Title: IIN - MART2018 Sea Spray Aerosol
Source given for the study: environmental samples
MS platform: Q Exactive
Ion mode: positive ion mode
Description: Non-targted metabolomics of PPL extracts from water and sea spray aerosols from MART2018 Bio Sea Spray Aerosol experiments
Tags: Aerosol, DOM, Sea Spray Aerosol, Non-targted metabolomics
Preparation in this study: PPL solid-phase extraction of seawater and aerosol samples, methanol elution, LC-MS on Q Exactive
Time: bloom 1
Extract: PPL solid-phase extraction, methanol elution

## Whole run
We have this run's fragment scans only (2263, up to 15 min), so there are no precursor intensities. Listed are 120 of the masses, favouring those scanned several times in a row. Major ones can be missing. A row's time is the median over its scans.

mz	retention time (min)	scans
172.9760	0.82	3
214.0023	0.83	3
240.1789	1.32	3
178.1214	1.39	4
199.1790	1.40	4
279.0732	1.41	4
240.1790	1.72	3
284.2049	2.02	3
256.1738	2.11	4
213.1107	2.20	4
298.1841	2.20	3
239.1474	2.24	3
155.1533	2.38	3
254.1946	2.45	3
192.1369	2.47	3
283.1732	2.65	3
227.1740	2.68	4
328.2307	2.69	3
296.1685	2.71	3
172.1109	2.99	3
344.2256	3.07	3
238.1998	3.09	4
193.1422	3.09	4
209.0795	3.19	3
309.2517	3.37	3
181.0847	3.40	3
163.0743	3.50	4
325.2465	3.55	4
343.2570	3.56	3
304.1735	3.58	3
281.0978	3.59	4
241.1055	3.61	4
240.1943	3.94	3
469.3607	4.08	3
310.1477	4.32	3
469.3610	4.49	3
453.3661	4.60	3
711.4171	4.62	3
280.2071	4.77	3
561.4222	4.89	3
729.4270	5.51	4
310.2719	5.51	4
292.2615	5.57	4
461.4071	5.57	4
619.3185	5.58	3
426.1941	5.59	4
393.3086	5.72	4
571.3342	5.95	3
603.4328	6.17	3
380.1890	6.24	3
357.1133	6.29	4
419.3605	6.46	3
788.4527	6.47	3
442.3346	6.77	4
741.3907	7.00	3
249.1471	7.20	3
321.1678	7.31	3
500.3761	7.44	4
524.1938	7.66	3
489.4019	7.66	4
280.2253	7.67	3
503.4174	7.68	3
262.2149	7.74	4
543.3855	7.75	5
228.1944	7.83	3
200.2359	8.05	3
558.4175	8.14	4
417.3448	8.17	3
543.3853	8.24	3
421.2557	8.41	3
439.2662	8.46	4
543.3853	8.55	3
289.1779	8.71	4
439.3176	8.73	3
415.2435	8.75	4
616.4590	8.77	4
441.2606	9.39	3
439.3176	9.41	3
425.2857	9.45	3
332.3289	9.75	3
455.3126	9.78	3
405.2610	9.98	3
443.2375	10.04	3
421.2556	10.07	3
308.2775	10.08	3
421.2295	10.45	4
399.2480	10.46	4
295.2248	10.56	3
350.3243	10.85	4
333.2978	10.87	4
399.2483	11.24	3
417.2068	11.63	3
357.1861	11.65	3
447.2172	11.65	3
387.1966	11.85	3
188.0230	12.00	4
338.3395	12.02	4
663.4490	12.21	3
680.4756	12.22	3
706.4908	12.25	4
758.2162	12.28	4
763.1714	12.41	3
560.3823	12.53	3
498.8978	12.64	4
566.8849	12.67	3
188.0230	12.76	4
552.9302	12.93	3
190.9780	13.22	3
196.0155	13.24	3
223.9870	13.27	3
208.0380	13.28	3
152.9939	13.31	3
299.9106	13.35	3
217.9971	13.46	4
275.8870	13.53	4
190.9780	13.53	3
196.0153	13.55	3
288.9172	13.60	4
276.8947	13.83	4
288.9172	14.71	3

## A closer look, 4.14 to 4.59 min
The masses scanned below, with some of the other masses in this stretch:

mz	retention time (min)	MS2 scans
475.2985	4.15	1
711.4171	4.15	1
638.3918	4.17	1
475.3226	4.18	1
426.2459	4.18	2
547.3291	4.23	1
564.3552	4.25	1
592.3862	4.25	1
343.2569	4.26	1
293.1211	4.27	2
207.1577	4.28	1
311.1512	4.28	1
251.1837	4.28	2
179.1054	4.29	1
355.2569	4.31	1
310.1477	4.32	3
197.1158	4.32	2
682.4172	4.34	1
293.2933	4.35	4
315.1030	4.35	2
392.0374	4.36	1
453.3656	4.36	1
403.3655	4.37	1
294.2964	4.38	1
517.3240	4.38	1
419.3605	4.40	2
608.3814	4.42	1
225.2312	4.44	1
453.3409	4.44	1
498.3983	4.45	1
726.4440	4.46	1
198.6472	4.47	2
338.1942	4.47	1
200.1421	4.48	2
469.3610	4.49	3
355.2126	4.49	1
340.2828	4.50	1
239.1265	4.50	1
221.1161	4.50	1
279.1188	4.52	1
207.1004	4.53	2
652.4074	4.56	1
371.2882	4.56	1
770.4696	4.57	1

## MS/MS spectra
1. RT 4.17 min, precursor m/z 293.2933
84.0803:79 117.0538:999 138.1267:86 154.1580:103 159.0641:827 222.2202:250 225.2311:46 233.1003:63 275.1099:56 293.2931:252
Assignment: The ion is C19H37N2+. A better scan would help confirm this. Some main peaks are unassigned, so the spectrum may be mixed.

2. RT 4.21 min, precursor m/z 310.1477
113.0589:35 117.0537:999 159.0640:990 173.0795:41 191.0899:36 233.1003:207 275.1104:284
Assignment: The ion is C12H24NO8+. Class: Glycerolipids.
Peak assignments:
- 117.0537 C5H9O3+ (C7H15NO5 lost)
- 159.0640 C7H11O4+ (C5H13NO4 lost)
- 173.0795 C8H13O4+ (C4H11NO4 lost)
- 233.1003 C10H17O6+ (C2H7NO2 lost)
- 275.1104 C12H19O7+ (H2O + NH3 lost)

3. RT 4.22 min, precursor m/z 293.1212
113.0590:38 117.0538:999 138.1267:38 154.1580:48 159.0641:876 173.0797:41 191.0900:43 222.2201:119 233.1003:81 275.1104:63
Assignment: Likely formula C12H20O8 ([M+H]+, ion C12H21O8+). Class: Glycerolipids.
Peak assignments:
- 117.0538 C5H9O3+ (C7H12O5 lost)
- 159.0641 C7H11O4+ (C5H10O4 lost)
- 173.0797 C8H13O4+ (C4H8O4 lost)
- 191.0900 C8H15O5+ (C4H6O3 lost)
- 233.1003 C10H17O6+ (C2H4O2 lost)
- 275.1104 C12H19O7+ (H2O lost)
Ranked candidates for C12H20O8 [M+H]+:
- [3-(2,3-diacetyloxypropoxy)-2-hydroxypropyl] acetate, CC(=O)OCC(O)COCC(COC(C)=O)OC(C)=O: 0.18
- CC(=O)OCC(COCC(CO)OC(C)=O)OC(C)=O: 0.15
- [2-(2,3-diacetyloxypropoxy)-3-hydroxypropyl] acetate, CC(=O)OCC(CO)OCC(COC(C)=O)OC(C)=O: 0.10
- none of these: 0.57

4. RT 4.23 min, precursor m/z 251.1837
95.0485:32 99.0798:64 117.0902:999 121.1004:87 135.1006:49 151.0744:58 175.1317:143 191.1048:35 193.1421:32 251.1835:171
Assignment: Likely formula C12H26O5 ([M+H]+, ion C12H27O5+). Class: Organooxygen compounds.
Peak assignments:
- 99.0798 C6H11O+
- 117.0902 C6H13O2+ (C6H14O3 lost)
- 121.1004 C9H13+
- 135.1006 C6H15O3+ (C6H12O2 lost)
- 175.1317 C9H19O3+ (C3H8O2 lost)
- 251.1835 C12H27O5+ (precursor)
Ranked candidates for C12H26O5 [M+H]+:
- Tetrapropylene glycol, CC(O)COC(C)COC(C)COC(C)CO: 0.16
- 3-[3-[3-(3-hydroxypropoxy)propoxy]propoxy]propan-1-ol, OCCCOCCCOCCCOCCCO: 0.07
- CC(O)COC(C)COCC(C)OCC(C)O: 0.06
- CC(O)COCC(C)OC(C)COCC(C)O: 0.04
- none of these: 0.67

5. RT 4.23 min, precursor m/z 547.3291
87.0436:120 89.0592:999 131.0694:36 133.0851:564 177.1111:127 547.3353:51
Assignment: The ion is C24H51O13+. Class: Organooxygen compounds.
Peak assignments:
- 87.0436 C4H7O2+
- 89.0592 C4H9O2+
- 133.0851 C6H13O3+
- 177.1111 C8H17O4+
- 547.3353 C24H51O13+ (precursor)

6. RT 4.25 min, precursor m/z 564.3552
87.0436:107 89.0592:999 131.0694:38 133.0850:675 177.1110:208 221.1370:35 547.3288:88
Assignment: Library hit: dodecaethylene glycol; C24H50O13; [M+NH4]+; OCCOCCOCCOCCOCCOCCOCCOCCOCCOCCOCCOCCO. (Organooxygen compounds).
Peak assignments:
- 87.0436 C4H7O2+
- 89.0592 C4H9O2+
- 131.0694 C6H11O3+
- 133.0850 C6H13O3+
- 177.1110 C8H17O4+
- 221.1370 C10H21O5+
- 547.3288 C24H51O13+ (NH3 lost)

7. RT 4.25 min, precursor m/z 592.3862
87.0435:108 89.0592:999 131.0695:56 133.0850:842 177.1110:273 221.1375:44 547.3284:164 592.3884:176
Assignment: Likely formula C26H54O13 ([M+NH4]+, ion C26H58NO13+). Class: Organooxygen compounds.
Peak assignments:
- 87.0435 C4H7O2+
- 89.0592 C4H9O2+
- 131.0695 C6H11O3+
- 133.0850 C6H13O3+
- 177.1110 C8H17O4+
- 221.1375 C10H21O5+
- 547.3284 C24H51O13+ (C2H7N lost)
- 592.3884 C26H58NO13+ (precursor)
Ranked candidates for C26H54O13 [M+NH4]+:
- CCOCCOCCOCCOCCOCCOCCOCCOCCOCCOCCOCCOCCO: 0.43
- OCCOCCOCCOCCOCCOCCCCOCCOCCOCCOCCOCCOCCO: 0.05
- none of these: 0.52

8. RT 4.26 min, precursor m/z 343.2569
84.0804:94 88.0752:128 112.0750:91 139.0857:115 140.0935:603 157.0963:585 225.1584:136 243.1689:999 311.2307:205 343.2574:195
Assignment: Best ion formula, uncertain: C18H35N2O4+.
Peak assignments:
- 84.0804 C5H10N+
- 88.0752 C4H10NO+
- 112.0750 C6H10NO+
- 139.0857 C7H11N2O+
- 157.0963 C7H13N2O2+ (C11H22O2 lost)
- 225.1584 C12H21N2O2+ (C6H14O2 lost)
- 243.1689 C12H23N2O3+ (C6H12O lost)
- 311.2307 C17H31N2O3+ (CH4O lost)
- 343.2574 C18H35N2O4+ (precursor)

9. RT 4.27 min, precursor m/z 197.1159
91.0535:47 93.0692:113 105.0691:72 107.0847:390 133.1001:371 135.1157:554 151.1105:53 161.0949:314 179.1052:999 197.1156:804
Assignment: Loliolide, C11H16O3, [M+H]+, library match (level 2). SMILES CC1(C)CC(O)CC2(C)OC(=O)C=C12. Belongs to Organoheterocyclic compounds > Benzofurans.
Peak assignments:
- 91.0535 C7H7+ (C4H10O3 lost)
- 93.0692 C7H9+ (C4H8O3 lost)
- 105.0691 C8H9+ (C3H8O3 lost)
- 107.0847 C8H11+ (C3H6O3 lost)
- 133.1001 C10H13+ (CH2O2 + H2O lost)
- 135.1157 C10H15+ (CH2O3 lost)
- 151.1105 C10H15O+ (CH2O2 lost)
- 161.0949 C11H13O+ (2 H2O lost)
- 179.1052 C11H15O2+ (H2O lost)
- 197.1156 C11H17O3+ (precursor)

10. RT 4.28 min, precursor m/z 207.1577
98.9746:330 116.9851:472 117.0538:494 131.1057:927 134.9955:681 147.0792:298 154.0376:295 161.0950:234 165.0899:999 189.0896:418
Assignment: The ion is C10H23O4+. A better scan would help confirm this.

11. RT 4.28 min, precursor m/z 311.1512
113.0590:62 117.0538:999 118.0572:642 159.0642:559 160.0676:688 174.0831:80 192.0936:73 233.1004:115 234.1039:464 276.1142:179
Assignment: The ion is C12H24NO8+. The selected precursor is its M+1 isotope peak.

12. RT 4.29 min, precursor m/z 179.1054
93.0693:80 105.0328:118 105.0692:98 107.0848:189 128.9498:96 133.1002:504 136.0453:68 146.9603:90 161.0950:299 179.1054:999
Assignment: Elutes with scan 9, and the two masses fit one molecule, C11H16O3, as [M+H]+ there and [M+H-H2O]+ here. That would make the ion C11H15O2+.
Peak assignments:
- 93.0693 C7H9+ (C4H6O2 lost)
- 105.0328 C7H5O+ (C4H10O lost)
- 105.0692 C8H9+ (C3H6O2 lost)
- 107.0848 C8H11+ (C3H4O2 lost)
- 133.1002 C10H13+ (CH2O2 lost)
- 161.0950 C11H13O+ (H2O lost)
- 179.1054 C11H15O2+ (precursor)
Ranked candidates:
- Loliolide, CC1(C)CC(O)CC2(C)OC(=O)C=C12 as [M+H-H2O]+: 0.19
- 4a,7-dimethyl-6,8a-dihydro-5H-chromen-2-one, CC1=CC2OC(=O)C=CC2(C)CC1 as [M+H]+: 0.04
- none of these: 0.77

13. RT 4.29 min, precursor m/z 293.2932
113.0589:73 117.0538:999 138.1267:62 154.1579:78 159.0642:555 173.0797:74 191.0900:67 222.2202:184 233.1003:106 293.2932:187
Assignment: The ion is C19H37N2+. A better scan would help confirm this. Some main peaks are unassigned, so the spectrum may be mixed.

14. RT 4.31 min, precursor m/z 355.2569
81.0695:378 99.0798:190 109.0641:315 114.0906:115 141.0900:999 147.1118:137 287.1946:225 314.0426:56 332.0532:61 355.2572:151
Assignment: Likely formula C19H34N2O4 ([M+H]+, ion C19H35N2O4+).
Peak assignments:
- 81.0695 C6H9+
- 99.0798 C6H11O+
- 109.0641 C7H9O+
- 114.0906 C6H12NO+
- 141.0900 C8H13O2+
- 147.1118 C6H15N2O2+
- 287.1946 C14H27N2O4+ (C5H8 lost)
- 355.2572 C19H35N2O4+ (precursor)

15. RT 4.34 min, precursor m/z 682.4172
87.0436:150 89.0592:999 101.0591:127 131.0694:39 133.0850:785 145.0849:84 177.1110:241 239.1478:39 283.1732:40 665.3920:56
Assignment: Likely formula C29H60O16 ([M+NH4]+, ion C29H64NO16+).
Peak assignments:
- 87.0436 C4H7O2+
- 89.0592 C4H9O2+
- 101.0591 C5H9O2+
- 133.0850 C6H13O3+
- 145.0849 C7H13O3+
- 177.1110 C8H17O4+
- 665.3920 C29H61O16+ (NH3 lost)
Ranked candidates for C29H60O16 [M+NH4]+:
- OCCOCCOCCOCCOCCOCCOCCOCC(O)COCCOCCOCCOCCOCCOCCO (in silico): 0.09
- COC(O)COCCOCCOCCOCCOCCOCCOCCOCCOCCOCCOCCOCCOCCO: 0.05
- OCCOCCOCCOCCOCCOCCOCC(O)CC(O)COCCOCCOCCOCCOCCOCCO (in silico): 0.03
- none of these: 0.83

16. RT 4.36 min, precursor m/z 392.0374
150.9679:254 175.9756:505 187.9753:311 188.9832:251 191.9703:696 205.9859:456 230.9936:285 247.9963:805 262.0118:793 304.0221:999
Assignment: Likely iron adduct ion: FeC13H20O10+.

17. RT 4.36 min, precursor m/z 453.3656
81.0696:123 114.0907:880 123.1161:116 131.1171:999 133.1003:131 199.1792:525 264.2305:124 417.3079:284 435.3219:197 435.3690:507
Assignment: Candidate ion formulas, none certain: C26H49N2O4+, score 0.51. Under C26H49N2O4+: assigned ions: 264.2305 C17H30NO+, 199.1792 C11H23N2O+, 133.1003 C10H13+, 131.1171 C6H15N2O+, 123.1161 C9H15+, 114.0907 C6H12NO+, 81.0696 C6H9+. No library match.

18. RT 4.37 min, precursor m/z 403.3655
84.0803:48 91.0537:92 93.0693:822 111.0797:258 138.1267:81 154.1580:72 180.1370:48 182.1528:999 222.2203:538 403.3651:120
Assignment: Best ion formula, uncertain: C26H47N2O+.
Peak assignments:
- 84.0803 C5H10N+
- 91.0537 C7H7+
- 93.0693 C7H9+
- 111.0797 C7H11O+
- 138.1267 C9H16N+
- 154.1580 C10H20N+
- 180.1370 C11H18NO+
- 182.1528 C11H20NO+
- 222.2203 C15H28N+ (C11H19NO lost)
- 403.3651 C26H47N2O+ (precursor)

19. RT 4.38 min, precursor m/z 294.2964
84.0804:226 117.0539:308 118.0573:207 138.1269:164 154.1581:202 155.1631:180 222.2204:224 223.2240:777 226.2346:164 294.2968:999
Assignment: The ion is C19H37N2+. The selected precursor is its M+1 isotope peak.

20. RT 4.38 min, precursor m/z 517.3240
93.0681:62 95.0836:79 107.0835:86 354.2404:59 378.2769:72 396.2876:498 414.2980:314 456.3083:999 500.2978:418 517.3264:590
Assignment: The ion is C29H45N2O6+.
Peak assignments:
- 354.2404 C23H32NO2+ (C6H13NO4 lost)
- 378.2769 C26H36NO+ (C3H9NO5 lost)
- 396.2876 C26H38NO2+ (C3H7NO4 lost)
- 414.2980 C26H40NO3+ (C3H5NO3 lost)
- 456.3083 C28H42NO4+ (CH3NO2 lost)
- 500.2978 C29H42NO6+ (NH3 lost)
- 517.3264 C29H45N2O6+ (precursor)

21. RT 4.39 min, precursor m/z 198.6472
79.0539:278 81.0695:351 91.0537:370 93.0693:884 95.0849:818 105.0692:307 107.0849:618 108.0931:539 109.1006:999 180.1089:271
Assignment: No confident formula. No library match.

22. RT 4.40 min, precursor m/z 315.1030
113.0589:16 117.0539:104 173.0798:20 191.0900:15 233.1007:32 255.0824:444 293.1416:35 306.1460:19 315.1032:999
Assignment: Comes out with scan 3, and the two masses fit one molecule, C12H20O8, as [M+H]+ there and [M+Na]+ here. So this ion is probably C12H20NaO8+.
Peak assignments:
- 117.0539 C5H9O3+ (C7H11NaO5 lost)
- 173.0798 C8H13O4+ (C4H7NaO4 lost)
- 233.1007 C10H17O6+ (C2H3NaO2 lost)
- 255.0824 C10H16NaO6+ (C2H4O2 lost)
- 315.1032 C12H20NaO8+ (precursor)
Ranked candidates for C12H20O8 [M+Na]+:
- [3-(2,3-diacetyloxypropoxy)-2-hydroxypropyl] acetate, CC(=O)OCC(O)COCC(COC(C)=O)OC(C)=O: 0.33
- CC(=O)OCC(COCC(CO)OC(C)=O)OC(C)=O: 0.16
- [2-(2,3-diacetyloxypropoxy)-3-hydroxypropyl] acetate, CC(=O)OCC(CO)OCC(COC(C)=O)OC(C)=O: 0.09
- [3-acetyloxy-2-(2-acetyloxy-1-methoxyethoxy)propyl] acetate, COC(COC(C)=O)OC(COC(C)=O)COC(C)=O: 0.03
- none of these: 0.39

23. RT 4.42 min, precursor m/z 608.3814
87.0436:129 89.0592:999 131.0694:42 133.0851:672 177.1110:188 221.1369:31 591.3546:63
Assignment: Formula C26H54O14, ion [M+NH4]+. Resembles HO-PEG13-OH (OCCOCCOCCOCCOCCOCCOCCOCCOCCOCCOCCOCCOCCO) but not peak for peak; possibly an isomer.
Peak assignments:
- 87.0436 C4H7O2+
- 89.0592 C4H9O2+
- 133.0851 C6H13O3+
- 177.1110 C8H17O4+
- 221.1369 C10H21O5+
- 591.3546 C26H55O14+ (NH3 lost)

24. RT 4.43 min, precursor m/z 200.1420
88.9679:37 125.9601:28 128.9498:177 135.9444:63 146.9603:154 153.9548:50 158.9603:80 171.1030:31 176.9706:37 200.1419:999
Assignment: Reads as inorganic or metal-containing ion.

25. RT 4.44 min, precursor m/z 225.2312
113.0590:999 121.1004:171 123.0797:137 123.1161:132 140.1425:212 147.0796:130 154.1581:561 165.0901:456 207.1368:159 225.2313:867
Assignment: Likely formula C14H28N2 ([M+H]+, ion C14H29N2+). Some main peaks are unassigned, so the spectrum may be mixed.

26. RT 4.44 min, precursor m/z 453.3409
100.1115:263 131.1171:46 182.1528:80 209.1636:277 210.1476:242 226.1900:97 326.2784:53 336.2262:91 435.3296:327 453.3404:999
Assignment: The ion is C24H45N4O4+. Class: Lactams.
Peak assignments:
- 100.1115 C6H14N+
- 131.1171 C6H15N2O+
- 182.1528 C11H20NO+
- 209.1636 C12H21N2O+
- 210.1476 C12H20NO2+
- 226.1900 C12H24N3O+
- 326.2784 C18H36N3O2+ (C6H9NO2 lost)
- 336.2262 C18H30N3O3+ (C6H15NO lost)
- 435.3296 C24H43N4O3+ (H2O lost)
- 453.3404 C24H45N4O4+ (precursor)

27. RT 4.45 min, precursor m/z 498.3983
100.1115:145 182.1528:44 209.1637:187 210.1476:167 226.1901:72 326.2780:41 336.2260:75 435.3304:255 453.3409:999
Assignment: Mass differences fit C2H7N to 453.3409. Low-mass fragments fit 100.1115 C6H14N+. No confident formula. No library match.

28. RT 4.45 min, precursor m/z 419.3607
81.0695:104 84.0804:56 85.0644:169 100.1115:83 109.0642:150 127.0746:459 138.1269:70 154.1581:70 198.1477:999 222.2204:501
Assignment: Candidate ion formulas, none certain: C26H47N2O2+, score 0.75. Top candidate: [M+H]+ of C26H46N2O2. Under C26H47N2O2+: fragments: 222.2204 C15H28N+, 198.1477 C11H20NO2+, 154.1581 C10H20N+, 138.1269 C9H16N+, 127.0746 C7H11O2+, 109.0642 C7H9O+, 100.1115 C6H14N+, 85.0644 C5H9O+, 84.0804 C5H10N+, 81.0695 C6H9+. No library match.

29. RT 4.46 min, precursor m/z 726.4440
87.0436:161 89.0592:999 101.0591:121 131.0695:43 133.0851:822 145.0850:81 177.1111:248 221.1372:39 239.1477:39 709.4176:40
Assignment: Likely formula C31H64O17 ([M+NH4]+, ion C31H68NO17+). Class: Glycerolipids.
Peak assignments:
- 87.0436 C4H7O2+
- 89.0592 C4H9O2+
- 101.0591 C5H9O2+
- 131.0695 C6H11O3+
- 133.0851 C6H13O3+
- 145.0850 C7H13O3+
- 177.1111 C8H17O4+
Ranked candidates for C31H64O17 [M+NH4]+:
- OCCOCCOCCOCCOCCOCCOCCOCC(O)COCCOCCOCCOCCOCCOCCOCCO (in silico): 0.07
- OCCOCCOCCOCCOCCOCCOCCOCCOCC(O)COCCOCCOCCOCCOCCOCCO (in silico): 0.03
- none of these: 0.90

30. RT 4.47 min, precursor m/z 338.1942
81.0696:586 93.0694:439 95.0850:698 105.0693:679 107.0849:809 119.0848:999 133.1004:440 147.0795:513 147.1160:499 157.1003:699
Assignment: Best ion formula, uncertain: C18H28NO5+.
Peak assignments:
- 81.0696 C6H9+
- 93.0694 C7H9+
- 95.0850 C7H11+
- 105.0693 C8H9+
- 107.0849 C8H11+
- 119.0848 C9H11+
- 133.1004 C10H13+
- 147.0795 C10H11O+ (C8H17NO4 lost)
- 147.1160 C11H15+ (C7H13NO5 lost)
- 157.1003 C12H13+ (C6H15NO5 lost)

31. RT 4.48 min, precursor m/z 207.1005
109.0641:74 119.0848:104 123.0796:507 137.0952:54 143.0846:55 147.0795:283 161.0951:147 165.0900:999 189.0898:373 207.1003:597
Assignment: The ion is C12H15O3+.
Peak assignments:
- 109.0641 C7H9O+ (C5H6O2 lost)
- 119.0848 C9H11+ (C3H4O3 lost)
- 123.0796 C8H11O+ (C4H4O2 lost)
- 137.0952 C9H13O+ (C3H2O2 lost)
- 143.0846 C11H11+ (CH2O2 + H2O lost)
- 147.0795 C10H11O+ (C2H4O2 lost)
- 161.0951 C11H13O+ (CH2O2 lost)
- 165.0900 C10H13O2+ (C2H2O lost)
- 189.0898 C12H13O2+ (H2O lost)
- 207.1003 C12H15O3+ (precursor)

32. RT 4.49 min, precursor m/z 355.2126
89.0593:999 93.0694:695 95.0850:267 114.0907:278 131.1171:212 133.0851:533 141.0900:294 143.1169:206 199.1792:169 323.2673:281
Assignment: Low-mass fragments fit 143.1169 C7H15N2O+, 141.0900 C8H13O2+, 133.0851 C6H13O3+, 131.1171 C6H15N2O+, 114.0907 C6H12NO+, 95.0850 C7H11+, 93.0694 C7H9+, 89.0593 C4H9O2+. Often a marker: 133.0851 (polyethylene glycol unit), 89.0593 (polyethylene glycol unit); isomers are possible. No confident formula. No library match.

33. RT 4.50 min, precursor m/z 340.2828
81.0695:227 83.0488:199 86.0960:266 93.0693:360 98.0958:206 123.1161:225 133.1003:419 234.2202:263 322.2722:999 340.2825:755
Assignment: Likely formula C20H37NO3 ([M+H]+, ion C20H38NO3+).
Peak assignments:
- 81.0695 C6H9+
- 83.0488 C5H7O+
- 86.0960 C5H12N+
- 93.0693 C7H9+
- 98.0958 C6H12N+
- 123.1161 C9H15+
- 133.1003 C10H13+
- 234.2202 C16H28N+ (C4H10O3 lost)
- 322.2722 C20H36NO2+ (H2O lost)
- 340.2825 C20H38NO3+ (precursor)

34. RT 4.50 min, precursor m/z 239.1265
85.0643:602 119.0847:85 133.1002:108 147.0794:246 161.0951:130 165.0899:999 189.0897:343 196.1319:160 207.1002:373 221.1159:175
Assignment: The ion is C13H19O4+.
Peak assignments:
- 85.0643 C5H9O+ (C8H10O3 lost)
- 119.0847 C9H11+ (C4H8O4 lost)
- 133.1002 C10H13+ (C3H6O4 lost)
- 147.0794 C10H11O+ (C3H8O3 lost)
- 161.0951 C11H13O+ (C2H6O3 lost)
- 165.0899 C10H13O2+ (C3H6O2 lost)
- 189.0897 C12H13O2+
- 207.1002 C12H15O3+ (CH4O lost)
- 221.1159 C13H17O3+ (H2O lost)

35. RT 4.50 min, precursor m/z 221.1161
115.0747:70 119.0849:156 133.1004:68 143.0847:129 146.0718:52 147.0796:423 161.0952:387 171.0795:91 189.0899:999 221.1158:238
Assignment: The ion is C13H17O3+.
Peak assignments:
- 115.0747 C6H11O2+ (C7H6O lost)
- 119.0849 C9H11+ (C4H6O3 lost)
- 133.1004 C10H13+ (C3H4O3 lost)
- 143.0847 C11H11+ (C2H6O3 lost)
- 147.0796 C10H11O+ (C3H6O2 lost)
- 161.0952 C11H13O+ (C2H4O2 lost)
- 171.0795 C12H11O+
- 189.0899 C12H13O2+ (CH4O lost)
- 221.1158 C13H17O3+ (precursor)

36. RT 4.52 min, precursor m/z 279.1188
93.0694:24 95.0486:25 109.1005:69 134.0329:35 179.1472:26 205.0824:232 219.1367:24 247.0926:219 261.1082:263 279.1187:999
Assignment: Likely formula C13H20O5 ([M+Na]+, ion C13H20NaO5+).
Peak assignments:
- 93.0694 C7H9+ (C6H11NaO5 lost)
- 95.0486 C6H7O+ (C7H13NaO4 lost)
- 109.1005 C8H13+ (C5H7NaO5 lost)
- 205.0824 C10H14NaO3+ (C3H6O2 lost)
- 247.0926 C12H16NaO4+ (CH4O lost)
- 261.1082 C13H18NaO4+ (H2O lost)
- 279.1187 C13H20NaO5+ (precursor)

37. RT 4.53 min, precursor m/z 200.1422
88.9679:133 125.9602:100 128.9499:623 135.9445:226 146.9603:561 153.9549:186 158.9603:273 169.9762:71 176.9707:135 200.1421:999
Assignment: Reads as inorganic or metal-containing ion.

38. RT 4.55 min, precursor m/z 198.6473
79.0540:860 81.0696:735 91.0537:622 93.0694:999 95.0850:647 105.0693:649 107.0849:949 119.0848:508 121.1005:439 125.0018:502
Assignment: No confident formula. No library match.

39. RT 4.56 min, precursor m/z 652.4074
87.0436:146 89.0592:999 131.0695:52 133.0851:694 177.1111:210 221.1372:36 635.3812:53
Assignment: Formula C28H58O15, ion [M+NH4]+. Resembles HO-PEG14-OH (OCCOCCOCCOCCOCCOCCOCCOCCOCCOCCOCCOCCOCCOCCO) but not peak for peak; possibly an isomer.
Peak assignments:
- 87.0436 C4H7O2+
- 89.0592 C4H9O2+
- 131.0695 C6H11O3+
- 133.0851 C6H13O3+
- 177.1111 C8H17O4+
- 221.1372 C10H21O5+

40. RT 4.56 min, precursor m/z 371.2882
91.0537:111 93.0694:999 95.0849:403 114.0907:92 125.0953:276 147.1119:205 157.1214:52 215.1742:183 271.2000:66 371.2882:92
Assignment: Likely formula C20H38N2O4 ([M+H]+, ion C20H39N2O4+).
Peak assignments:
- 91.0537 C7H7+
- 93.0694 C7H9+
- 95.0849 C7H11+
- 114.0907 C6H12NO+
- 125.0953 C8H13O+
- 147.1119 C6H15N2O2+
- 157.1214 C9H17O2+
- 215.1742 C11H23N2O2+ (C9H16O2 lost)
- 271.2000 C14H27N2O3+ (C6H12O lost)
- 371.2882 C20H39N2O4+ (precursor)

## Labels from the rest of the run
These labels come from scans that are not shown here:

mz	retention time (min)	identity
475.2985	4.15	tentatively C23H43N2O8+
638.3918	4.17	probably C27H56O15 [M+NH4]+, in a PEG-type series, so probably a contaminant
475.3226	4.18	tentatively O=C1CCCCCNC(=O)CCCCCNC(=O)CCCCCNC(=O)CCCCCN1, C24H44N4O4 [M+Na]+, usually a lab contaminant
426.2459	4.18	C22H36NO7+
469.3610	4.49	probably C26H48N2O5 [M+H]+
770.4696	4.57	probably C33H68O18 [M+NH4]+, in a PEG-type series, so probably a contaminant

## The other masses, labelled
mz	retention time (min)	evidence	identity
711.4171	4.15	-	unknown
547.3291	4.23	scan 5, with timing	probably [M+H]+ of the molecule that gives 564.3552 (putatively dodecaethylene glycol), usually a lab contaminant
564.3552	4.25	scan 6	putatively dodecaethylene glycol, C24H50O13 [M+NH4]+, usually a lab contaminant
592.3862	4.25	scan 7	probably C26H54O13 [M+NH4]+, in a PEG-type series, so probably a contaminant
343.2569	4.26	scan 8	tentatively C18H35N2O4+
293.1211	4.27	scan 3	probably C12H20O8 [M+H]+
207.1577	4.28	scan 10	probably C10H23O4+
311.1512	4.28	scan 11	perhaps an isotope peak of C12H24NO8+
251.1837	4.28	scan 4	probably C12H26O5 [M+H]+
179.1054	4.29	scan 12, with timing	probably [M+H-H2O]+ of the molecule that gives 197.1158 (putatively Loliolide)
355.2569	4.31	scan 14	probably C19H34N2O4 [M+H]+
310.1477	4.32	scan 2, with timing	probably [M+NH4]+ of the molecule that gives 293.1211 (C12H20O8)
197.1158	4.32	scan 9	putatively Loliolide, C11H16O3 [M+H]+
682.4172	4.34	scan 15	probably C29H60O16 [M+NH4]+, in a PEG-type series, so probably a contaminant
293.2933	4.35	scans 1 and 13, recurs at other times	probably C19H37N2+ (the spectrum may be mixed) (perhaps background, or a peak's tail)
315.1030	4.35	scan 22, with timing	probably [M+Na]+ of the molecule that gives 293.1211 (C12H20O8)
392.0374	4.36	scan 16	probably an iron adduct ion
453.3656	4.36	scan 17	unknown
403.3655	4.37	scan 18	tentatively C26H47N2O+
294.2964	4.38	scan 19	perhaps an isotope peak of C19H37N2+
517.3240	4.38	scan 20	C29H45N2O6+
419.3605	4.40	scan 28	unknown
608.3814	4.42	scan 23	tentatively HO-PEG13-OH or an isomer, C26H54O14 [M+NH4]+, usually a lab contaminant
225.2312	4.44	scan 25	probably C14H28N2 [M+H]+ (the spectrum may be mixed)
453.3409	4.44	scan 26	C24H45N4O4+
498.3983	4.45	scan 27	unknown
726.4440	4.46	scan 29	probably C31H64O17 [M+NH4]+, in a PEG-type series, so probably a contaminant
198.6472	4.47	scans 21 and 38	unknown
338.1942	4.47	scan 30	tentatively C18H28NO5+
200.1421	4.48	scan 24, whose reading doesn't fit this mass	unknown
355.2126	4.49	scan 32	unknown
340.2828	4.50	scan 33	probably C20H37NO3 [M+H]+
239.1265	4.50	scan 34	C13H19O4+
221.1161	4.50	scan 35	C13H17O3+
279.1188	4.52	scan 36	probably C13H20O5 [M+Na]+
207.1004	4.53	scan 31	C12H15O3+
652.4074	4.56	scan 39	tentatively HO-PEG14-OH or an isomer, C28H58O15 [M+NH4]+, usually a lab contaminant
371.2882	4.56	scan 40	probably C20H38N2O4 [M+H]+

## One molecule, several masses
- At 4.25 min, 2 masses probably come from one molecule, putatively dodecaethylene glycol (C24H50O13), usually a lab contaminant: 564.3552 [M+NH4]+ and 547.3291 [M+H]+.
- At 4.27 min, 3 masses probably come from one molecule, C12H20O8: 293.1211 [M+H]+, 315.1030 [M+Na]+ and 310.1477 [M+NH4]+.
- At 4.32 min, 2 masses probably come from one molecule, putatively Loliolide (C11H16O3): 197.1158 [M+H]+ and 179.1054 [M+H-H2O]+.